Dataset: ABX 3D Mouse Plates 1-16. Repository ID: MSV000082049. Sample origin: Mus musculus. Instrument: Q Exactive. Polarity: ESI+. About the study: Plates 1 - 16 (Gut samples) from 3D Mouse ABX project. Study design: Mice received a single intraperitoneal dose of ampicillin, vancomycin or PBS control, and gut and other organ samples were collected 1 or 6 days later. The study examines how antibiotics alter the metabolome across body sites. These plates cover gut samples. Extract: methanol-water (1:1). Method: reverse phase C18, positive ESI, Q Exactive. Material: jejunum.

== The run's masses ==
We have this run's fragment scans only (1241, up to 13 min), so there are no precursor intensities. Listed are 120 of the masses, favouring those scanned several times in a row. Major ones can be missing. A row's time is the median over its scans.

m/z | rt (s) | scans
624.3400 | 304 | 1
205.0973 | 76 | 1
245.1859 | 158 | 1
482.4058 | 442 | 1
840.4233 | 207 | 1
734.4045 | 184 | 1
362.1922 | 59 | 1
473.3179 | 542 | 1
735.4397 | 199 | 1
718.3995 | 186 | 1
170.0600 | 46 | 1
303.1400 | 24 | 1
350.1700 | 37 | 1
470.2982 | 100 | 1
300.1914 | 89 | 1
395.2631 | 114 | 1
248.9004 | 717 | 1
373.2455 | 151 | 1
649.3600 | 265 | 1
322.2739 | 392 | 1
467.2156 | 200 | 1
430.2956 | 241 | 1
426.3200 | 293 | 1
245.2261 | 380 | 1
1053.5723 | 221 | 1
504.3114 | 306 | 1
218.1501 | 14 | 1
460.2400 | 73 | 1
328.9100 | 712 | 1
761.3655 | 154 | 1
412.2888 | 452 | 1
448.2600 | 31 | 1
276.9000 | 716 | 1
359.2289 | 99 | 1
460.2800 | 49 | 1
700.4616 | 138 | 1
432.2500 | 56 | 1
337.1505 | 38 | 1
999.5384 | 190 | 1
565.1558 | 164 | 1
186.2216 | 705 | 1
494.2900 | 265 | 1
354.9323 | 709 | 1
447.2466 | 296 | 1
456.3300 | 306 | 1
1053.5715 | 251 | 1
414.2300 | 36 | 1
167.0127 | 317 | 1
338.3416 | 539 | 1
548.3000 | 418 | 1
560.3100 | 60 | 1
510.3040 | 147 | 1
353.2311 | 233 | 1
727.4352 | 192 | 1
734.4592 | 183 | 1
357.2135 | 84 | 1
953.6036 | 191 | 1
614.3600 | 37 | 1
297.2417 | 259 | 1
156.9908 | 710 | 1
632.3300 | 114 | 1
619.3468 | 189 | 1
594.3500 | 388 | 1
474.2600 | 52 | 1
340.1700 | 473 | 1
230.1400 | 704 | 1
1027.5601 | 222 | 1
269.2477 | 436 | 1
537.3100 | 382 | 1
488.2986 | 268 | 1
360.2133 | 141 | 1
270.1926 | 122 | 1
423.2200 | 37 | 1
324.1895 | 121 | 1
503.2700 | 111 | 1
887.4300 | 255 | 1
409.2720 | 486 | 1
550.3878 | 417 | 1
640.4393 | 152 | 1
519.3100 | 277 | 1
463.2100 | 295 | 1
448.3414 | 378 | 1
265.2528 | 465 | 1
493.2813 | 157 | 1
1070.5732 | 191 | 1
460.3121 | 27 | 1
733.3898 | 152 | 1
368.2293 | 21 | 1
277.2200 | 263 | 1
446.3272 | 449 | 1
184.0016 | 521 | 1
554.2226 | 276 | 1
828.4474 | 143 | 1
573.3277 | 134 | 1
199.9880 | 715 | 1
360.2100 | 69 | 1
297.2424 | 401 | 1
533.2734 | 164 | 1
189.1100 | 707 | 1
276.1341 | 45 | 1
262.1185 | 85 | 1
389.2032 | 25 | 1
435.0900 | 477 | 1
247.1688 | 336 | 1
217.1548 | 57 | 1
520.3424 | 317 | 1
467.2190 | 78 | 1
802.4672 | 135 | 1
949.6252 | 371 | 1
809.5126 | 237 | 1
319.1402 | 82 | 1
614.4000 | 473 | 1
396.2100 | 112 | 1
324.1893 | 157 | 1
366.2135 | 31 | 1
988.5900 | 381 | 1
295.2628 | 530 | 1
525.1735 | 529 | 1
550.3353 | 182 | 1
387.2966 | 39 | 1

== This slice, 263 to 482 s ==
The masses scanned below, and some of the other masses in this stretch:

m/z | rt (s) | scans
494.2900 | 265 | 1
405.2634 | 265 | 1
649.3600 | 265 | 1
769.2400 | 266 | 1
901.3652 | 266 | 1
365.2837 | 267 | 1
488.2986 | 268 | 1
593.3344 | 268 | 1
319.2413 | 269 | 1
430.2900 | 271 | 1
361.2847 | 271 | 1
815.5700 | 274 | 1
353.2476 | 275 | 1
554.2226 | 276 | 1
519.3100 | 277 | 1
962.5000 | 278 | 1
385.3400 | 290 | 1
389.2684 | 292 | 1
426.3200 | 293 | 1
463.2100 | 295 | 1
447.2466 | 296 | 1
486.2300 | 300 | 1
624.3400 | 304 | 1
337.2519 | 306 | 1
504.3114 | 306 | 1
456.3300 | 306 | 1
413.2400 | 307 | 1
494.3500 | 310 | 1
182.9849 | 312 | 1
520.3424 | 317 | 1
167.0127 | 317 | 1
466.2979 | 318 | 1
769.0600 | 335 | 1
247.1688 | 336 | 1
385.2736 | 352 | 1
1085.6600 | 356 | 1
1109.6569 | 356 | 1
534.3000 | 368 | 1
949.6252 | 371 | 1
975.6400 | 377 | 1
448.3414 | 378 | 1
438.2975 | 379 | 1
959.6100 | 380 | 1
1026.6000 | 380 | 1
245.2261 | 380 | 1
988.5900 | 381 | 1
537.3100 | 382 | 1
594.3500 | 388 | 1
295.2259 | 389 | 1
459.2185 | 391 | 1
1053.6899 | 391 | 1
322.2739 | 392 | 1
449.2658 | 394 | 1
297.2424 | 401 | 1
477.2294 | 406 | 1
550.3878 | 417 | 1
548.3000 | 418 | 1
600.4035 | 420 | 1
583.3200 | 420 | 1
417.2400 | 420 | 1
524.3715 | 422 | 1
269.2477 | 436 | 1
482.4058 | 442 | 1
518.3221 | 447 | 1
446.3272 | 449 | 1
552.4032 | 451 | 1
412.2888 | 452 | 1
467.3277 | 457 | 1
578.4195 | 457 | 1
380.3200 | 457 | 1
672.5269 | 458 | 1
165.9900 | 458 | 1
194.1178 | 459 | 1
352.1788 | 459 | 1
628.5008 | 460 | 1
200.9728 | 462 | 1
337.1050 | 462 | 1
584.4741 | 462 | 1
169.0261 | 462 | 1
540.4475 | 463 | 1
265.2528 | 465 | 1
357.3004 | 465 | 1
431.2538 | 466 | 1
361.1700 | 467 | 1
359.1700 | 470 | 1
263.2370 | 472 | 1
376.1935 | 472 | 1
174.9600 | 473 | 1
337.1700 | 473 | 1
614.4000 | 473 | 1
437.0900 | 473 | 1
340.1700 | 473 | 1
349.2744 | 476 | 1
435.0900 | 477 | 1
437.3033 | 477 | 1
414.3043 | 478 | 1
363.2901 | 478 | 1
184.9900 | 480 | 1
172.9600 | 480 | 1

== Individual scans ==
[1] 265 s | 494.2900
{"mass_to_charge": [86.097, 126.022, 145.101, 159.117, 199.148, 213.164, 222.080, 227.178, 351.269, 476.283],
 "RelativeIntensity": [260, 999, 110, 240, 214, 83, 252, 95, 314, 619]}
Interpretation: Likely formula C27H47NO7S ([M+H-2H2O]+, ion C27H44NO5S+). (p = 0.86). Class: Steroids and steroid derivatives.
Peak formulas, by exact mass:
  86.097 C5H12N+
  126.022 C2H8NO3S+
  145.101 C11H13+
  159.117 C12H15+
  199.148 C15H19+
  213.164 C16H21+
  222.080 C8H16NO4S+
  351.269 C25H35O+
  476.283 C27H42NO4S+ loss of H2O
Ranked candidates:
  CC(CCCC(=O)NCCS(=O)(=O)O)C1CCC2C3C(O)CC4CC(O)CCC4(C)C3CC(O)C12C as [M+H-2H2O]+ (in silico) 15%
  CC(C1CC1C(=O)NCCS(=O)(=O)O)C1CCC2C3C(O)CC4CC(O)CCC4(C)C3CCC12C as [M+H-H2O]+ 13%
  not listed 72%

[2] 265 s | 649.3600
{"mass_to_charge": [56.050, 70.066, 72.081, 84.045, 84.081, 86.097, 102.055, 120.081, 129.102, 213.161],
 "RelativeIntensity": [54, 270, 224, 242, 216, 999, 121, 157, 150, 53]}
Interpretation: Fragments with one fitting formula: 120.081 C8H10N+, 102.055 C4H8NO2+, 86.097 C5H12N+, 84.081 C5H10N+, 84.045 C4H6NO+, 72.081 C4H10N+, 70.066 C4H8N+, 56.050 C3H6N+. Possible markers: 120.081 (phenylalanine immonium), 86.097 (leucine or isoleucine immonium), 84.081 (lysine or pipecolate immonium).

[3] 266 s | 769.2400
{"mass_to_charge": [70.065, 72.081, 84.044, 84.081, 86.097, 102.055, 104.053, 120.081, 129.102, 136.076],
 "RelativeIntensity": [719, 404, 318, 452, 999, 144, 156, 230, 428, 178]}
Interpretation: Fragments with one fitting formula: 136.076 C8H10NO+, 120.081 C8H10N+, 102.055 C4H8NO2+, 86.097 C5H12N+, 84.081 C5H10N+, 84.044 C4H6NO+, 72.081 C4H10N+, 70.065 C4H8N+. Possible markers: 136.076 (tyrosine immonium), 120.081 (phenylalanine immonium), 86.097 (leucine or isoleucine immonium).

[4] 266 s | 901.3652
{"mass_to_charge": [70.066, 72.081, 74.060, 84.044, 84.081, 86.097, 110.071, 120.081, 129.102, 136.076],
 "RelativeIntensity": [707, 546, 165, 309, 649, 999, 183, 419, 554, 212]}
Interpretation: Likely formula C48H54N4O12 ([M+Na]+, ion C48H54N4NaO12+). Another ion of the same compound would help confirm this. (p = 0.72).
Peak formulas, by exact mass:
  70.066 C4H8N+
  72.081 C4H10N+
  74.060 C3H8NO+
  84.044 C4H6NO+
  84.081 C5H10N+
  86.097 C5H12N+
  110.071 C5H8N3+
  120.081 C8H10N+
  136.076 C8H10NO+

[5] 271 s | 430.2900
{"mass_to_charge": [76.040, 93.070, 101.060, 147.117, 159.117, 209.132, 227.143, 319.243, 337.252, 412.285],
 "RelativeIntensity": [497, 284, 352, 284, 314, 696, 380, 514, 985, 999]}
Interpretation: Fragments with one fitting formula: 159.117 C12H15+, 147.117 C11H15+, 101.060 C5H9O2+, 93.070 C7H9+, 76.040 C2H6NO2+.

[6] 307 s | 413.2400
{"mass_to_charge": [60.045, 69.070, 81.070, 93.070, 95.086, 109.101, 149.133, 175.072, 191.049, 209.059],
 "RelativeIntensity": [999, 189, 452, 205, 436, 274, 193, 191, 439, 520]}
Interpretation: Fragments with one fitting formula: 149.133 C11H17+, 109.101 C8H13+, 95.086 C7H11+, 93.070 C7H9+, 81.070 C6H9+, 69.070 C5H9+, 60.045 C2H6NO+.

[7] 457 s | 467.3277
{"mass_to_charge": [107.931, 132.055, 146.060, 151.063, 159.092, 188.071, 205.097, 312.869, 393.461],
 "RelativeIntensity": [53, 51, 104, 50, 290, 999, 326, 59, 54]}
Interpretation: Likely formula C29H42N2O3 ([M+H]+, ion C29H43N2O3+). (p = 0.87). Class: Carboxylic acids and derivatives.
Peak formulas, by exact mass:
  146.060 C9H8NO+
  159.092 C10H11N2+
  188.071 C11H10NO2+
  205.097 C11H13N2O2+

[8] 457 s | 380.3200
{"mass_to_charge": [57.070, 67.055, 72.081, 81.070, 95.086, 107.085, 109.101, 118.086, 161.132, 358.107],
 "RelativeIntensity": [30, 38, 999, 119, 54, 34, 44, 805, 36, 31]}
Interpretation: Fragments with one fitting formula: 118.086 C5H12NO2+, 95.086 C7H11+, 81.070 C6H9+, 72.081 C4H10N+.

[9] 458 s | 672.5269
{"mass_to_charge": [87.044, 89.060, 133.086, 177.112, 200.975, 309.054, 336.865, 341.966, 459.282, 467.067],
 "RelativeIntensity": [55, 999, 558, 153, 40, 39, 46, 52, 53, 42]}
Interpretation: Likely formula C34H70O11 ([M+NH4]+, ion C34H74NO11+). (p = 0.90). Class: Organooxygen compounds.
Peak formulas, by exact mass:
  87.044 C4H7O2+
  89.060 C4H9O2+
  133.086 C6H13O3+
  177.112 C8H17O4+
  459.282 C20H43O11+
Ranked candidates for C34H70O11 [M+NH4]+:
  CCCCCCCCCCCCCCOCCOCCOCCOCCOCCOCCOCCOCCOCCOCCO 28%
  CCCCCCCCCCCCC(C)OCCOCCOCCOCCOCCOCCOCCOCCOCCOCCO (in silico) 5%
  not listed 67%

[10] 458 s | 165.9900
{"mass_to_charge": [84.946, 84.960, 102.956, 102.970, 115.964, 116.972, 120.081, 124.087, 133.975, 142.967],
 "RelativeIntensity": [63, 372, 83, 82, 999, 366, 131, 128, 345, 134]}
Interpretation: Reads as inorganic or metal-containing ion. (p = 0.80)

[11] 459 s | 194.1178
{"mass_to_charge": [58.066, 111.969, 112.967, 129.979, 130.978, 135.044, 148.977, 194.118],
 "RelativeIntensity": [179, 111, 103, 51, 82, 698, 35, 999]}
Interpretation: Likely formula C11H16NO2 ([M]+, ion C11H16NO2+). (p = 0.74).
Peak formulas, by exact mass:
  58.066 C3H8N+
  135.044 C8H7O2+ loss of C3H9N
  194.118 C11H16NO2+ precursor
Ranked candidates for C11H16NO2 [M]+:
  (4-carboxyphenyl)methyl-trimethylazanium, C[N+](C)(C)Cc1ccc(C(=O)O)cc1 51%
  not listed 49%

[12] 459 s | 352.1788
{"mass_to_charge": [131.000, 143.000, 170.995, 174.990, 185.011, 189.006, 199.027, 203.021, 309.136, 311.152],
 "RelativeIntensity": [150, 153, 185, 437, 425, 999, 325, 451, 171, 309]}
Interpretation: Reads as metal adduct ion. (p = 0.76)

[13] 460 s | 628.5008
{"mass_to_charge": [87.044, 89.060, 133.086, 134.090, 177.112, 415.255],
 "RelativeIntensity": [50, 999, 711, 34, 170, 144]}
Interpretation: [M+NH4]+ of C32H66O10; a weak lead is CCCCCCCCCCCCCCOCCOCCOCCOCCOCCOCCOCCOCCOCCO or something close to it. (p = 0.66). Class: Organooxygen compounds.
Peak formulas, by exact mass:
  87.044 C4H7O2+
  89.060 C4H9O2+
  133.086 C6H13O3+
  177.112 C8H17O4+
  415.255 C18H39O10+

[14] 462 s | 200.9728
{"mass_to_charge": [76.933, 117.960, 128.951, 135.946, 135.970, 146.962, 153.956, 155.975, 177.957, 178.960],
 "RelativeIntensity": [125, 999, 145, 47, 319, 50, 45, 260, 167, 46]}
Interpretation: Reads as inorganic or metal-containing ion. (p = 0.80)

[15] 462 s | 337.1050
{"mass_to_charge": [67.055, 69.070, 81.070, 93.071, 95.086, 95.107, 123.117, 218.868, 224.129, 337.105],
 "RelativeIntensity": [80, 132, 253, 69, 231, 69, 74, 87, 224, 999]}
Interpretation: Ion formula probably C18H18NaO5+. (p = 0.71).
Peak formulas, by exact mass:
  67.055 C5H7+
  69.070 C5H9+
  81.070 C6H9+
  93.071 C7H9+
  95.086 C7H11+
  337.105 C18H18NaO5+ precursor

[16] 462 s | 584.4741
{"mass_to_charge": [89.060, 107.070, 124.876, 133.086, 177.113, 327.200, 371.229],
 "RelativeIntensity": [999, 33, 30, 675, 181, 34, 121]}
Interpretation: [M+NH4]+ of C30H62O9; a weak lead is CCCCCCCCCCCCCCOCCOCCOCCOCCOCCOCCOCCOCCO or something close to it. (p = 0.60). Class: Organooxygen compounds.
Peak formulas, by exact mass:
  89.060 C4H9O2+
  133.086 C6H13O3+
  177.113 C8H17O4+
  371.229 C16H35O9+

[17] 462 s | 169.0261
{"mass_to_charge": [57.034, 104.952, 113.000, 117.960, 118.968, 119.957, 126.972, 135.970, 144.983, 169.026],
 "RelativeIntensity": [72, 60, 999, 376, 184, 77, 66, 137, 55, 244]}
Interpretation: Likely formula C4H9O5P ([M+H]+, ion C4H10O5P+). (p = 0.84). Class: Organic phosphoric acids and derivatives. This scan alone may not settle the call.
Peak formulas, by exact mass:
  57.034 C3H5O+
  113.000 CH6O4P+ loss of C3H4O
  169.026 C4H10O5P+ precursor
Ranked candidates for C4H9O5P [M+H]+:
  methyl oxiran-2-ylmethyl hydrogen phosphate, COP(=O)(O)OCC1CO1 12%
  COP1(=O)OCC(O)CO1 3%
  not listed 85%

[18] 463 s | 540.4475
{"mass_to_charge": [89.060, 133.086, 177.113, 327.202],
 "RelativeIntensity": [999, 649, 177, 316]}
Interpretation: [M+NH4]+ of C28H58O8; a weak lead is CCCCCCCCCCCCCCOCCOCCOCCOCCOCCOCCOCCO or something close to it. (p = 0.61). Class: Organooxygen compounds.
Peak formulas, by exact mass:
  327.202 C14H31O8+

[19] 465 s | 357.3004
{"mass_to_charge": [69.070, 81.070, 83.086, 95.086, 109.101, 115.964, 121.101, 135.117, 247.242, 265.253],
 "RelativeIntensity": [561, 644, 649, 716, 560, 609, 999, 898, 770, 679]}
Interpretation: A weak lead: MG 18:1, C21H40O4, [M+H]+. (p = 0.50).
Peak formulas, by exact mass:
  69.070 C5H9+
  81.070 C6H9+
  83.086 C6H11+
  95.086 C7H11+
  109.101 C8H13+
  121.101 C9H13+
  135.117 C10H15+
  247.242 C18H31+
  265.253 C18H33O+ loss of C3H8O3

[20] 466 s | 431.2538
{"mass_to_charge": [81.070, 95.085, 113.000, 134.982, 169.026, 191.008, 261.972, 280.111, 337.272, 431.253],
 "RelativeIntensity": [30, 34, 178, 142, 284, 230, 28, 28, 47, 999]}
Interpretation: Ion formula probably C20H41NaO6P+. (p = 0.54).
Peak formulas, by exact mass:
  81.070 C6H9+
  95.085 C7H11+
  134.982 CH5NaO4P+
  191.008 C4H9NaO5P+
  337.272 C19H38NaO3+ loss of CH3O3P
  431.253 C20H41NaO6P+ precursor
Ranked candidates for C20H41O6P [M+Na]+:
  CCCCCCCCCCCCCCCC1OCC(COP(=O)(O)OC)O1 (in silico) 13%
  not listed 87%

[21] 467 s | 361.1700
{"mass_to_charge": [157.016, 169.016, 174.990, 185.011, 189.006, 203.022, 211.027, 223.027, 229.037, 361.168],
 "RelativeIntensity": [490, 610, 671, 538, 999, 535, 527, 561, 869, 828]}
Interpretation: Likely nickel adduct ion: NiC17H35O2S+. (p = 0.69)

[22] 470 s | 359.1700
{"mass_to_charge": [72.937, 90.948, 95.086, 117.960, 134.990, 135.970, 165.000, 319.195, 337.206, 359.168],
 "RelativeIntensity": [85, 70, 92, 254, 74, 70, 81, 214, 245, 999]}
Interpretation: Likely iron adduct ion: FeC17H35O2S+. This scan alone may not settle the call. (p = 0.82)

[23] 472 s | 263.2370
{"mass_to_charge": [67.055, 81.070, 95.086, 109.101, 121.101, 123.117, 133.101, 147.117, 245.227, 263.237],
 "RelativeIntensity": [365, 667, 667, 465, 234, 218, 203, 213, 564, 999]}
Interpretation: Ion formula C18H31O+; adduct and structure open. (p = 1.00). Class: Fatty Acyls.
Peak formulas, by exact mass:
  67.055 C5H7+
  81.070 C6H9+
  95.086 C7H11+
  109.101 C8H13+
  121.101 C9H13+
  123.117 C9H15+
  133.101 C10H13+
  147.117 C11H15+
  245.227 C18H29+ loss of H2O
  263.237 C18H31O+ precursor

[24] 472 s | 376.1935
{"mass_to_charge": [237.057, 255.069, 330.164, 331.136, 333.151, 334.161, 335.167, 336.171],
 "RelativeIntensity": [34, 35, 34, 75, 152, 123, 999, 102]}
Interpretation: Tentative formulas, best first: C21H30NO3S+ 0.43.

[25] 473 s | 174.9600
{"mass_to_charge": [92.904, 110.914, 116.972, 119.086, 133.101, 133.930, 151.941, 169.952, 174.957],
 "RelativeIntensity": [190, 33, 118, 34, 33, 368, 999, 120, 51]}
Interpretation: Reads as inorganic or metal-containing ion. (p = 0.80)

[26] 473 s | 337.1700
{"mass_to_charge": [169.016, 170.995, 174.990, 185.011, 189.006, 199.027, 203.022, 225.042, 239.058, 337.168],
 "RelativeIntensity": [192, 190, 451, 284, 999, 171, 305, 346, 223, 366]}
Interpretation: Likely nickel adduct ion: NiC15H35O2S+. (p = 0.66)

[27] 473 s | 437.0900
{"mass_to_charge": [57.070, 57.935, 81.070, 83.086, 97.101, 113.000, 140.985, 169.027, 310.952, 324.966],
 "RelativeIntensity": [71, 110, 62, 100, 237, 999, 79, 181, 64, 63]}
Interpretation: Fragments with one fitting formula: 97.101 C7H13+, 83.086 C6H11+, 81.070 C6H9+, 57.070 C4H9+.

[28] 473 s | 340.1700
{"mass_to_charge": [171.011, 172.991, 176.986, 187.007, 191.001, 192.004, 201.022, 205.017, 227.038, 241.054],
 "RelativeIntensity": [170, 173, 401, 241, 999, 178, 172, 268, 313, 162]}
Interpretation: Unassigned.

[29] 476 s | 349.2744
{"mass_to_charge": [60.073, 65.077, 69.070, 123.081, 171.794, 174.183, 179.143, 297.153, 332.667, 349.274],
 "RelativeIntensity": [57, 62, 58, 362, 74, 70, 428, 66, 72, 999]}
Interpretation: Ion formula probably C22H37O3+. (p = 0.68).
Peak formulas, by exact mass:
  69.070 C5H9+
  123.081 C8H11O+
  179.143 C12H19O+
  349.274 C22H37O3+ precursor
Ranked candidates for C22H36O3 [M+H]+:
  12,15-Epoxy-13,14-dimethyleicosa-10,12,14-trienoic acid, CCCCCc1oc(C=CCCCCCCCCC(=O)O)c(C)c1C 30%
  CCCCCC1=C(CC(=O)OCCC(C)CCC=C(C)C)CCC1=O 15%
  not listed 55%

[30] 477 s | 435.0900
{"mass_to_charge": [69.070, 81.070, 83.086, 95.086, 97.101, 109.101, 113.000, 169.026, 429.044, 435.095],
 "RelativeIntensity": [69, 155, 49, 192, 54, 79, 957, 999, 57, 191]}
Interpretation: Tentative formulas, best first: C18H20NaO11+ 0.57; C13H24O14P+ 0.40. Top candidate: [M+Na]+ of C18H20O11. Under C18H20NaO11+: peaks explained: 169.026 C9H6NaO2+, 109.101 C8H13+, 97.101 C7H13+, 95.086 C7H11+, 83.086 C6H11+, 81.070 C6H9+, 69.070 C5H9+.

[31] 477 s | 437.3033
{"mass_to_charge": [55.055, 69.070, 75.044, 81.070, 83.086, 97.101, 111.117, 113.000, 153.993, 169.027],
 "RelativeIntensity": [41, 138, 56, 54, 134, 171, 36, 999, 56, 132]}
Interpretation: Likely formula C22H45O6P ([M+H]+, ion C22H46O6P+). (p = 0.80).
Peak formulas, by exact mass:
  55.055 C4H7+
  69.070 C5H9+
  75.044 C3H7O2+
  81.070 C6H9+
  83.086 C6H11+
  97.101 C7H13+
  113.000 CH6O4P+
  169.027 C4H10O5P+
Ranked candidates for C22H45O6P [M+H]+:
  CCCCCCCCC=CCCCCCCCCOCC(O)COP(=O)(O)OC (in silico) 18%
  not listed 82%

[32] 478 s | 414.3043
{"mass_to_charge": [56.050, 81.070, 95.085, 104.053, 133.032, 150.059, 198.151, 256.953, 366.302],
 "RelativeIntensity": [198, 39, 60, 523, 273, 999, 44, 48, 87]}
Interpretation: Probably FA 18:1 amide of methionine, C23H43NO3S, as [M+H]+. (p = 0.79).
Peak formulas, by exact mass:
  56.050 C3H6N+
  95.085 C7H11+
  104.053 C4H10NS+
  133.032 C5H9O2S+
  150.059 C5H12NO2S+
  366.302 C22H40NO3+ loss of CH4S

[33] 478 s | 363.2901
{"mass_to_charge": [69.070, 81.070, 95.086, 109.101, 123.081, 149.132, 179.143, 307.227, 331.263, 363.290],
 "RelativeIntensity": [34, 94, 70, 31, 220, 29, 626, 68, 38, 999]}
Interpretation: [M+H]+ of C23H38O3; a weak lead is methyl 11-(3,4-dimethyl-5-pentylfuran-2-yl)undec-10-enoate, CCCCCc1oc(C=CCCCCCCCCC(=O)OC)c(C)c1C or something close to it. (p = 0.56). Class: Fatty Acyls.
Peak formulas, by exact mass:
  69.070 C5H9+
  81.070 C6H9+
  95.086 C7H11+
  109.101 C8H13+
  123.081 C8H11O+
  149.132 C11H17+
  179.143 C12H19O+
  307.227 C19H31O3+ loss of C4H8
  331.263 C22H35O2+ loss of CH4O
  363.290 C23H39O3+ precursor

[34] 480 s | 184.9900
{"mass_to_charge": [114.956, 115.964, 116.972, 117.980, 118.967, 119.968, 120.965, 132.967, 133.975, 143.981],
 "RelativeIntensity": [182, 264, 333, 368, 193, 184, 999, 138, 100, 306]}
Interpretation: Reads as inorganic or metal-containing ion. (p = 0.80)

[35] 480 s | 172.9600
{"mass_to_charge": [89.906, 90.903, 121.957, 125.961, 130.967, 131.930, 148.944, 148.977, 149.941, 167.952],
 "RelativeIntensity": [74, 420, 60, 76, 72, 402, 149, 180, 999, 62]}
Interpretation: Reads as inorganic or metal-containing ion. (p = 0.80)

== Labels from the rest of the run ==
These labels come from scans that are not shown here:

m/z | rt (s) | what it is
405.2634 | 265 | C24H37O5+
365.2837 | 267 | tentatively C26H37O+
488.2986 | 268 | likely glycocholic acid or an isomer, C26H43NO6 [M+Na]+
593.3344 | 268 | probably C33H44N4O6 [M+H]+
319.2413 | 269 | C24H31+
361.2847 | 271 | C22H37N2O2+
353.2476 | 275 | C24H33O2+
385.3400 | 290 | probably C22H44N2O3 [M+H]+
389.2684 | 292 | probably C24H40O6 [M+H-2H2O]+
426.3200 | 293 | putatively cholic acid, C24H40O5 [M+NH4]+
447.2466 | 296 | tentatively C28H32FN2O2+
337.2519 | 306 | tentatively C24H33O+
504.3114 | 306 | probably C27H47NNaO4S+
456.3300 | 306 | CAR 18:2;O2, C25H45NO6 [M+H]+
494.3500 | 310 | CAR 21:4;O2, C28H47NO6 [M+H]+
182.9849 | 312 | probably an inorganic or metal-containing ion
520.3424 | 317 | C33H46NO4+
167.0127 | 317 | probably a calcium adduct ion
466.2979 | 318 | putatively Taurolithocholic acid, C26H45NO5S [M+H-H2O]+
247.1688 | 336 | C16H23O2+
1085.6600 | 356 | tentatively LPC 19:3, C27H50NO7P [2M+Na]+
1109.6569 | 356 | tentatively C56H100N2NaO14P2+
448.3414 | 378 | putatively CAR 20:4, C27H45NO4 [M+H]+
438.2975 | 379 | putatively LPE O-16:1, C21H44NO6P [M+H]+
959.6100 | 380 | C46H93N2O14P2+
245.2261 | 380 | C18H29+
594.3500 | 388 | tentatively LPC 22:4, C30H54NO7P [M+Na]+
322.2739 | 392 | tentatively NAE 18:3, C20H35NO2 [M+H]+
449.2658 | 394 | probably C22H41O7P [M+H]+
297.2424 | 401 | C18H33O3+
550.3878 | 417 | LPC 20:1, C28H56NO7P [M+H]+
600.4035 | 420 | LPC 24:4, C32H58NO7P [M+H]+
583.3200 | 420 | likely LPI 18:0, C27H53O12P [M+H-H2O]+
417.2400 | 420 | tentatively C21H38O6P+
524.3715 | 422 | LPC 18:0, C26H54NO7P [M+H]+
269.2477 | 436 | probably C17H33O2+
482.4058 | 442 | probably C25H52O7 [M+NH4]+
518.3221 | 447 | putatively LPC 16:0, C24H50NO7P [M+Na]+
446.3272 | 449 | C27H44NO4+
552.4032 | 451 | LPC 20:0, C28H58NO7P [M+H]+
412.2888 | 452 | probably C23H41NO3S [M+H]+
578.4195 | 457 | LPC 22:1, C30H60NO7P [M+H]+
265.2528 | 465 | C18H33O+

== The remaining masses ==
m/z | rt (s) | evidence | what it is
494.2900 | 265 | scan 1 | probably C27H47NO7S [M+H-2H2O]+
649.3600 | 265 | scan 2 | not assigned
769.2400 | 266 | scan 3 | not assigned
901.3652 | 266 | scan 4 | probably C48H54N4O12 [M+Na]+
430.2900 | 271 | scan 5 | not assigned
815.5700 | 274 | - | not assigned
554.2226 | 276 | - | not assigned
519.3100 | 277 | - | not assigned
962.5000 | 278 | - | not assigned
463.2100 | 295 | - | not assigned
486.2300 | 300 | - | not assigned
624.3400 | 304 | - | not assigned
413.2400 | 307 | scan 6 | not assigned
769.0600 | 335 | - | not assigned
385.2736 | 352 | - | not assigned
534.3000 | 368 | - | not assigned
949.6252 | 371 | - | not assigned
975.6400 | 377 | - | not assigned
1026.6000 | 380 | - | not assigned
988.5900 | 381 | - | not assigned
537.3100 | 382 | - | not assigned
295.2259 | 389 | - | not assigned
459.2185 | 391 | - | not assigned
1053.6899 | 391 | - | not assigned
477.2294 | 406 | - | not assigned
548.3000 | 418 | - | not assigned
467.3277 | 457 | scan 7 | probably C29H42N2O3 [M+H]+
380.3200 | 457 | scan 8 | not assigned
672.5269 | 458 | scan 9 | probably C34H70O11 [M+NH4]+
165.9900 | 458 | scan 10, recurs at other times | probably an inorganic or metal-containing ion (perhaps background, or a peak's tail)
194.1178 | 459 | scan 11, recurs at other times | probably C11H16NO2 [M]+ (perhaps background, or a peak's tail)
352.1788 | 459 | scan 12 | probably a metal adduct ion
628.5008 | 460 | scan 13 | tentatively CCCCCCCCCCCCCCOCCOCCOCCOCCOCCOCCOCCOCCOCCO or an isomer, C32H66O10 [M+NH4]+, usually a lab contaminant
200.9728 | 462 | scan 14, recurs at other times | probably an inorganic or metal-containing ion (perhaps background, or a peak's tail)
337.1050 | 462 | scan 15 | tentatively C18H18NaO5+
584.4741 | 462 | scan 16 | tentatively CCCCCCCCCCCCCCOCCOCCOCCOCCOCCOCCOCCOCCO or an isomer, C30H62O9 [M+NH4]+, usually a lab contaminant
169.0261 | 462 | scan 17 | probably C4H9O5P [M+H]+
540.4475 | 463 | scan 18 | tentatively CCCCCCCCCCCCCCOCCOCCOCCOCCOCCOCCOCCO or an isomer, C28H58O8 [M+NH4]+, usually a lab contaminant
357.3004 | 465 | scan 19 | tentatively MG 18:1, C21H40O4 [M+H]+
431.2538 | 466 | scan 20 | tentatively C20H41NaO6P+
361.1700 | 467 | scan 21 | probably a nickel adduct ion
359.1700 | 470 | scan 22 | probably an iron adduct ion
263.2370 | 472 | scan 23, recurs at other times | C18H31O+ (perhaps background, or a peak's tail)
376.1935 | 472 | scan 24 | not assigned
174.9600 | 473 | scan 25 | probably an inorganic or metal-containing ion
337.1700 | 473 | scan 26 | probably a nickel adduct ion
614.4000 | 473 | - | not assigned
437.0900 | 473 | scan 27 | not assigned
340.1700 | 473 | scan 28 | not assigned
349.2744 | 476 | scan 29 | tentatively C22H37O3+
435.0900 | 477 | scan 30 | not assigned
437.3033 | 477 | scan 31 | probably C22H45O6P [M+H]+
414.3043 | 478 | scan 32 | likely FA 18:1 amide of methionine, C23H43NO3S [M+H]+
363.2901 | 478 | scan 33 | tentatively methyl 11-(3,4-dimethyl-5-pentylfuran-2-yl)undec-10-enoate or an isomer, C23H38O3 [M+H]+
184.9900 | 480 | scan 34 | probably an inorganic or metal-containing ion
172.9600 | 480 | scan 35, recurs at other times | probably an inorganic or metal-containing ion (perhaps background, or a peak's tail)